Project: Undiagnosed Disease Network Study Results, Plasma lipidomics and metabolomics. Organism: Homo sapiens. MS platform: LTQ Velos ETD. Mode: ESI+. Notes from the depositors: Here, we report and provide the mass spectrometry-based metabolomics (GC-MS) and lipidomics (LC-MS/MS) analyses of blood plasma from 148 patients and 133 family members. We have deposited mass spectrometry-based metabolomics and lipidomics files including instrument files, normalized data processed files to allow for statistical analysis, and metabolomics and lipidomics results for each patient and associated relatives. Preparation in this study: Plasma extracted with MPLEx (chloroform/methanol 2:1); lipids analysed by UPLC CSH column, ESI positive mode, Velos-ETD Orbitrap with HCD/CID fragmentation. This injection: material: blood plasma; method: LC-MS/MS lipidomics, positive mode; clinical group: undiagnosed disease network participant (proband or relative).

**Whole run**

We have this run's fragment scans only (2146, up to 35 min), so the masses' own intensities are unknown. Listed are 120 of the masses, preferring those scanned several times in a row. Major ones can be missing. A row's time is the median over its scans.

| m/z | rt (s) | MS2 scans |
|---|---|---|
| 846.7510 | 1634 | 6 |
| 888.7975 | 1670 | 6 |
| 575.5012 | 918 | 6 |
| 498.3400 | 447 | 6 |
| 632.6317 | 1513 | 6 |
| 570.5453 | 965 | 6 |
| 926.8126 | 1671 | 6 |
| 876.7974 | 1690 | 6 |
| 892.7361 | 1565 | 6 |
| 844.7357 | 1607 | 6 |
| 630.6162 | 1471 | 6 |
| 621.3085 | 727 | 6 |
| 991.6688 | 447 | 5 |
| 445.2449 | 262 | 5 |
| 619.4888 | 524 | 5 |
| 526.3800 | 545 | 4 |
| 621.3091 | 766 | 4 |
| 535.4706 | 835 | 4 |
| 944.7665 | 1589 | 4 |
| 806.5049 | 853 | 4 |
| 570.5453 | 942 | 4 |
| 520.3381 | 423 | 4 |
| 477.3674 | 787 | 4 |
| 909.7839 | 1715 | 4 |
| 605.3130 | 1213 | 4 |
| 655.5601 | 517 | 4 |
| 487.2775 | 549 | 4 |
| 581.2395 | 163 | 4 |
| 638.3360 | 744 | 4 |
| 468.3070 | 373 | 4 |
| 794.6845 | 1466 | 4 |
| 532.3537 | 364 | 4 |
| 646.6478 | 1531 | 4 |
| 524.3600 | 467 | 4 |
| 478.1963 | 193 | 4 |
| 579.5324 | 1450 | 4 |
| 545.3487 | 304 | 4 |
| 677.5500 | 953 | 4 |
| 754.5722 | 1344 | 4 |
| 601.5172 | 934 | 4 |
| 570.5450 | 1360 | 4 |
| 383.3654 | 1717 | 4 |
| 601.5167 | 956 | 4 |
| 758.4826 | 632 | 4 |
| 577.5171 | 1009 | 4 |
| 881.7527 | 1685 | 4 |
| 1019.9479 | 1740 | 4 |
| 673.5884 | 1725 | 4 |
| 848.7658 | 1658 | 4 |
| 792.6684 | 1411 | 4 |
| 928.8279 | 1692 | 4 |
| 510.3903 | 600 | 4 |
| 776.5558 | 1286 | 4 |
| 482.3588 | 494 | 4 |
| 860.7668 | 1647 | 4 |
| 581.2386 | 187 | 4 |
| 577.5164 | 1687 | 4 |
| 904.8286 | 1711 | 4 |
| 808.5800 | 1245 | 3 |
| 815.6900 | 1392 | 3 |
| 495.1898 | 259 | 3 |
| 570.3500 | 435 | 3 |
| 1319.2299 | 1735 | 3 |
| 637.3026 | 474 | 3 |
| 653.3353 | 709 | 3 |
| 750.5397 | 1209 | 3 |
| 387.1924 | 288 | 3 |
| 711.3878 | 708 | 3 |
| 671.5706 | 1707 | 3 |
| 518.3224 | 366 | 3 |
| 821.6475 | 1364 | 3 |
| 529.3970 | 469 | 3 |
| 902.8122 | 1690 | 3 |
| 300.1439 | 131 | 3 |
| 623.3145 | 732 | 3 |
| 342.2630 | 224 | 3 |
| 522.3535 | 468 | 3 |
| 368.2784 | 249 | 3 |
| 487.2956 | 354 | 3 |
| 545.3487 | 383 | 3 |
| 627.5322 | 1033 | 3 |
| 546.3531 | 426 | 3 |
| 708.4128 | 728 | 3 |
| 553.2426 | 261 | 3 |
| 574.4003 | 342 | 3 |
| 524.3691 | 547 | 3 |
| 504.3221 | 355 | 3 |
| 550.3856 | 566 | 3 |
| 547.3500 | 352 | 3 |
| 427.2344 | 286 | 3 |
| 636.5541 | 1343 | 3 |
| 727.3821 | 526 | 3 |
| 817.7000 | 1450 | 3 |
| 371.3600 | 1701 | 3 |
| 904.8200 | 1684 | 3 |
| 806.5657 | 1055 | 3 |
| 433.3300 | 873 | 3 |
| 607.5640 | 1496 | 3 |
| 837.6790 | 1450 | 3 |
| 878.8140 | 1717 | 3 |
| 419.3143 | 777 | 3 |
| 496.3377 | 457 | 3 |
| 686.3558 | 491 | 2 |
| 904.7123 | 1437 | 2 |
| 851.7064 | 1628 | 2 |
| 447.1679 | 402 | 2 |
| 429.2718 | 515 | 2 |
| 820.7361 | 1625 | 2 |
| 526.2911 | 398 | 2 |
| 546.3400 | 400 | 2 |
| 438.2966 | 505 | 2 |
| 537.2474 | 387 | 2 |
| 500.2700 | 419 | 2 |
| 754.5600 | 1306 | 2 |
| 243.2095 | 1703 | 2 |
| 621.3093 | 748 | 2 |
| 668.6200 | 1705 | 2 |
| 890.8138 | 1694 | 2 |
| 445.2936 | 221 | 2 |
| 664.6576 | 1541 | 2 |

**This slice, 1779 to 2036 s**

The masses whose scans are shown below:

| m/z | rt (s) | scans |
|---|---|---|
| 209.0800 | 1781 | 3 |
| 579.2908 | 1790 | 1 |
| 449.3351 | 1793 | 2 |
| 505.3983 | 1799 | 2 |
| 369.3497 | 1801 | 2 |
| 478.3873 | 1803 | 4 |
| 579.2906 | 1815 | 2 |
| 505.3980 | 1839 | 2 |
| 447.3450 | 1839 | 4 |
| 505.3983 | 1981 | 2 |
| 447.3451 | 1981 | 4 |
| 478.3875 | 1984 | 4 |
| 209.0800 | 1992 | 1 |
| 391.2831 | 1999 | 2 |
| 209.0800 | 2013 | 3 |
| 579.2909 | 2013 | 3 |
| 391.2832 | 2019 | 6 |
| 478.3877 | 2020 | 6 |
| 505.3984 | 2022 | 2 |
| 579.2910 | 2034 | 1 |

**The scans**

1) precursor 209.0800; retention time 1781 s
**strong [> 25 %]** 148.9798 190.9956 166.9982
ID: Ion formula probably C11H13O4+. This scan alone may not settle the call. Some main peaks are unassigned, so the spectrum may be mixed.

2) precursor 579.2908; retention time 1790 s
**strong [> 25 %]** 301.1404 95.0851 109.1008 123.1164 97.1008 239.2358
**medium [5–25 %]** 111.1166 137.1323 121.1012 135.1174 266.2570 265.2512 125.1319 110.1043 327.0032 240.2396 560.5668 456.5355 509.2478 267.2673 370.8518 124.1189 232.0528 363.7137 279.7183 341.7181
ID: Ion formula probably C32H44NaO8+. Another ion of the same compound would help confirm this.
Peak assignments:
- m/z 95.0851 C7H11+
- m/z 97.1008 C7H13+
- m/z 109.1008 C8H13+
- m/z 111.1166 C8H15+
- m/z 121.1012 C9H13+
- m/z 123.1164 C9H15+
- m/z 125.1319 C9H17+
- m/z 135.1174 C10H15+
- m/z 137.1323 C10H17+
- m/z 239.2358 C16H31O+
- m/z 265.2512 C18H33O+
- m/z 267.2673 C18H35O+
- m/z 301.1404 C16H22NaO4+

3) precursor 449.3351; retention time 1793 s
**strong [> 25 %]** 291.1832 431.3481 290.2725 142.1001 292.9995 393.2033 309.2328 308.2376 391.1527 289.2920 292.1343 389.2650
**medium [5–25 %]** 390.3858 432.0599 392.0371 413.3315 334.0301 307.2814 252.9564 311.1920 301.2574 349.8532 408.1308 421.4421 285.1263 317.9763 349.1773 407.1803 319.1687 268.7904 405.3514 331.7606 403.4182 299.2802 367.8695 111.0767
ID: Ion formula probably C26H45N2O4+. This scan alone may not settle the call.

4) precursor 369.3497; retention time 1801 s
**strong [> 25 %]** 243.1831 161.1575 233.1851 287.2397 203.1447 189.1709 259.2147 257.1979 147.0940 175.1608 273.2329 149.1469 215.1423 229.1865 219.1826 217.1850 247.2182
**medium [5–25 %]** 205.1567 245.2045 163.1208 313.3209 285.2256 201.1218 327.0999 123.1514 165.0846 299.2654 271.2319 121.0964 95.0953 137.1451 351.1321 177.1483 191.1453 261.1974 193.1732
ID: The ion is C27H45+. This scan alone may not settle the call. Some main peaks are unassigned, so the spectrum may be mixed.

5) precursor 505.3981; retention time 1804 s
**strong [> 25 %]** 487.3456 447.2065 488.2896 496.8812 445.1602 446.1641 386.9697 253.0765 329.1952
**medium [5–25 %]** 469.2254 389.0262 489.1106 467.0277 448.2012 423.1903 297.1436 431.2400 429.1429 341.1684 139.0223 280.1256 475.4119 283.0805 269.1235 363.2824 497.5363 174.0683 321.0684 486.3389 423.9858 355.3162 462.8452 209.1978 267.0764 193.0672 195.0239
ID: Ion formula probably C30H53N2O4+. This scan alone may not settle the call. Some main peaks are unassigned, so the spectrum may be mixed.

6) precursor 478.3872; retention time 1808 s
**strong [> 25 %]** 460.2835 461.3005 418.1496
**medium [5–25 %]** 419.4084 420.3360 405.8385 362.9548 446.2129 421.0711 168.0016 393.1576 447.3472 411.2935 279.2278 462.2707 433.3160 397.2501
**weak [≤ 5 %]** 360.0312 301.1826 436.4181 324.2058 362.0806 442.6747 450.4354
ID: Ion formula probably C29H52NO4+. This scan alone may not settle the call. Some main peaks are unassigned, so the spectrum may be mixed.

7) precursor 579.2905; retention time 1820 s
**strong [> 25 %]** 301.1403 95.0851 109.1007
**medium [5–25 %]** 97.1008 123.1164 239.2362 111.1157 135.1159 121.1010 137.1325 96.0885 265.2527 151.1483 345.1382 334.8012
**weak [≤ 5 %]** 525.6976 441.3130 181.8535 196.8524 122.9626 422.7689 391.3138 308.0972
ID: Ion formula probably C32H44NaO8+.
Peak assignments:
- m/z 95.0851 C7H11+
- m/z 97.1008 C7H13+
- m/z 109.1007 C8H13+
- m/z 111.1157 C8H15+
- m/z 121.1010 C9H13+
- m/z 123.1164 C9H15+
- m/z 135.1159 C10H15+
- m/z 137.1325 C10H17+
- m/z 151.1483 C11H19+
- m/z 239.2362 C16H31O+
- m/z 265.2527 C18H33O+
- m/z 301.1403 C16H22NaO4+

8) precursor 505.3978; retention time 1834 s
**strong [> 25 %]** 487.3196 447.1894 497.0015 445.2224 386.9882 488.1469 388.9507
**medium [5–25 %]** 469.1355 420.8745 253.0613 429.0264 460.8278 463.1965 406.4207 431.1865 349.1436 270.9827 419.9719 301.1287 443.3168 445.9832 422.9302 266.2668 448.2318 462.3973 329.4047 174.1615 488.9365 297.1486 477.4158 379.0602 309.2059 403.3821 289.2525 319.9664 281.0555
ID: Ion formula probably C30H53N2O4+. This scan alone may not settle the call. Some main peaks are unassigned, so the spectrum may be mixed.

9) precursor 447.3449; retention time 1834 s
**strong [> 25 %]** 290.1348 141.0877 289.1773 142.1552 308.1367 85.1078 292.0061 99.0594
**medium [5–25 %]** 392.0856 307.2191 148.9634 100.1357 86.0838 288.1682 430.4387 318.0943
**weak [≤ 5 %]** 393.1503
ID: Ion formula probably C28H47O4+. This scan alone may not settle the call. Some main peaks are unassigned, so the spectrum may be mixed.

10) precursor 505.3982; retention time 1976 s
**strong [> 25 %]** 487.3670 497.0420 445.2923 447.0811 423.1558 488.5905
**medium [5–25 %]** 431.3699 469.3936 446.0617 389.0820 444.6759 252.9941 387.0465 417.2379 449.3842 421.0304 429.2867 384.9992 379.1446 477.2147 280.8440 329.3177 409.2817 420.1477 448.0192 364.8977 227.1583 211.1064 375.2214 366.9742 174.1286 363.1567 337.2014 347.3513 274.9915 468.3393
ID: Ion formula probably C30H53N2O4+. This scan alone may not settle the call.

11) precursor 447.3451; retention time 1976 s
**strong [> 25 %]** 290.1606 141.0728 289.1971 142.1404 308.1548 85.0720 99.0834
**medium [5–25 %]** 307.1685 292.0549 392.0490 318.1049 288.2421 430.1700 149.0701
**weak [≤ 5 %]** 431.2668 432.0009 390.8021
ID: Ion formula probably C28H47O4+. Some main peaks are unassigned, so the spectrum may be mixed.

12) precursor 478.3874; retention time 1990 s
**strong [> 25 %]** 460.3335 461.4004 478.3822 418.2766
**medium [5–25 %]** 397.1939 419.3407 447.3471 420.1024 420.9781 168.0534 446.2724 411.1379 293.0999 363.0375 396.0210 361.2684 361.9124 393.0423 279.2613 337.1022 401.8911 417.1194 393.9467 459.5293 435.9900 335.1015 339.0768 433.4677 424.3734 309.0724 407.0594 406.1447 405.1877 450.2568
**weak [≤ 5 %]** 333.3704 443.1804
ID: Ion formula probably C29H52NO4+. This scan alone may not settle the call. Some main peaks are unassigned, so the spectrum may be mixed.

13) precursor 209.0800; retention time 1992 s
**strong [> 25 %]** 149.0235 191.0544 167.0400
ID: C11H13O4+; most likely C11H12O4 as [M+H]+. No structure assigned. Some main peaks are unassigned, so the spectrum may be mixed.

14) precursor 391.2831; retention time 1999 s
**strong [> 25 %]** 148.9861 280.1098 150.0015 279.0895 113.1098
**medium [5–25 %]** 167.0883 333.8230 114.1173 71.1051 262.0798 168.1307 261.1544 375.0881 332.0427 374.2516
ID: Ion formula probably C24H39O4+. This scan alone may not settle the call. Some main peaks are unassigned, so the spectrum may be mixed.

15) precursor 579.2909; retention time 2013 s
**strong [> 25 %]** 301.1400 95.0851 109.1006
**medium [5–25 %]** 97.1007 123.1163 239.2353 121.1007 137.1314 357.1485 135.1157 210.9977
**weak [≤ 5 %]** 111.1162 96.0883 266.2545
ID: Ion formula probably C32H44NaO8+.
Peak assignments:
- m/z 95.0851 C7H11+
- m/z 97.1007 C7H13+
- m/z 109.1006 C8H13+
- m/z 111.1162 C8H15+
- m/z 121.1007 C9H13+
- m/z 123.1163 C9H15+
- m/z 135.1157 C10H15+
- m/z 137.1314 C10H17+
- m/z 301.1400 C16H22NaO4+

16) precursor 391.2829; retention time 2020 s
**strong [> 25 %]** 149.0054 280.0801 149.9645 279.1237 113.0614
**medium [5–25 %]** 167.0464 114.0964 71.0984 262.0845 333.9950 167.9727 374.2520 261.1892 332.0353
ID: Ion formula probably C24H39O4+. This scan alone may not settle the call. Some main peaks are unassigned, so the spectrum may be mixed.

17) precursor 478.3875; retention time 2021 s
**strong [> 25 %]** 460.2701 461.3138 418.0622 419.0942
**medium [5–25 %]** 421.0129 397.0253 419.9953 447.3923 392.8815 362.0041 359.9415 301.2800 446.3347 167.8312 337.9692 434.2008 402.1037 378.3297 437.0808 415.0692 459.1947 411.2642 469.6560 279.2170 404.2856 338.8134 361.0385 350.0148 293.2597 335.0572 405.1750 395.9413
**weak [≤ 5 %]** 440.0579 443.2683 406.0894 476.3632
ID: Ion formula probably C29H52NO4+. Some main peaks are unassigned, so the spectrum may be mixed.

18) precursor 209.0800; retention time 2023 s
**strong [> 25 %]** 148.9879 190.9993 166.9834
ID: Ion formula probably C11H13O4+. This scan alone may not settle the call. Some main peaks are unassigned, so the spectrum may be mixed.

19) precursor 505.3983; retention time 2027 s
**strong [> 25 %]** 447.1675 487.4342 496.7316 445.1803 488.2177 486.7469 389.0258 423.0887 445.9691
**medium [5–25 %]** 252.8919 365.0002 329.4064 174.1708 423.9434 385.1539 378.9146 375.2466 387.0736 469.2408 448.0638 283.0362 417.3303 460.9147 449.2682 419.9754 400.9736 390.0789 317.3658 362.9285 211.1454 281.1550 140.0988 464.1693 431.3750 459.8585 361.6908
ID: Ion formula probably C30H53N2O4+. This scan alone may not settle the call.

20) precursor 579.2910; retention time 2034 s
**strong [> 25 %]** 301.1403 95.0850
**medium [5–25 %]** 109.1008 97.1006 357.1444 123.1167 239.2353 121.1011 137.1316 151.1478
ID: Ion formula probably C32H44NaO8+.
Peak assignments:
- m/z 95.0850 C7H11+
- m/z 97.1006 C7H13+
- m/z 109.1008 C8H13+
- m/z 121.1011 C9H13+
- m/z 123.1167 C9H15+
- m/z 137.1316 C10H17+
- m/z 151.1478 C11H19+
- m/z 301.1403 C16H22NaO4+
- m/z 357.1444 C22H22NaO3+

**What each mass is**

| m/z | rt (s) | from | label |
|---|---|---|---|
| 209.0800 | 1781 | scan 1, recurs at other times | tentatively C11H13O4+ (the spectrum may be mixed) (perhaps background, or a peak's tail) |
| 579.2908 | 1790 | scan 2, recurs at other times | tentatively C32H44NaO8+ (perhaps background, or a peak's tail) |
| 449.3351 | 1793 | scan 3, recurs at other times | tentatively C26H45N2O4+ (perhaps background, or a peak's tail) |
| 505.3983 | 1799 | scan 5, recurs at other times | tentatively C30H53N2O4+ (the spectrum may be mixed) (perhaps background, or a peak's tail) |
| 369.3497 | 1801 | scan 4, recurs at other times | probably C27H45+ (the spectrum may be mixed) (perhaps background, or a peak's tail) |
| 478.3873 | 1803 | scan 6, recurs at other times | tentatively C29H52NO4+ (the spectrum may be mixed) (perhaps background, or a peak's tail) |
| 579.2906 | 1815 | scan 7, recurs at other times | tentatively C32H44NaO8+ (perhaps background, or a peak's tail) |
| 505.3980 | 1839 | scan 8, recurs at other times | tentatively C30H53N2O4+ (the spectrum may be mixed) (perhaps background, or a peak's tail) |
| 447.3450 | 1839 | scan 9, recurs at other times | tentatively C28H47O4+ (the spectrum may be mixed) (perhaps background, or a peak's tail) |
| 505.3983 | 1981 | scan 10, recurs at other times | tentatively C30H53N2O4+ (perhaps background, or a peak's tail) |
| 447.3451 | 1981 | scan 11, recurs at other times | tentatively C28H47O4+ (the spectrum may be mixed) (perhaps background, or a peak's tail) |
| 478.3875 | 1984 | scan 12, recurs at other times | tentatively C29H52NO4+ (the spectrum may be mixed) (perhaps background, or a peak's tail) |
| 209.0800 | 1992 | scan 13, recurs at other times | probably C11H12O4 [M+H]+ (the spectrum may be mixed) (perhaps background, or a peak's tail) |
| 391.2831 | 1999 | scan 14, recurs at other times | tentatively C24H39O4+ (the spectrum may be mixed) (perhaps background, or a peak's tail) |
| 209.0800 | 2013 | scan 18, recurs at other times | tentatively C11H13O4+ (the spectrum may be mixed) (perhaps background, or a peak's tail) |
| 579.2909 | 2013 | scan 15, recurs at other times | tentatively C32H44NaO8+ (perhaps background, or a peak's tail) |
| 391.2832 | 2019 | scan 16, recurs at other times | tentatively C24H39O4+ (the spectrum may be mixed) (perhaps background, or a peak's tail) |
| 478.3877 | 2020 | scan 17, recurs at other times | tentatively C29H52NO4+ (the spectrum may be mixed) (perhaps background, or a peak's tail) |
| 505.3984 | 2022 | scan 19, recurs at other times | tentatively C30H53N2O4+ (perhaps background, or a peak's tail) |
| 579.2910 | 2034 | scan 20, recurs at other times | tentatively C32H44NaO8+ (perhaps background, or a peak's tail) |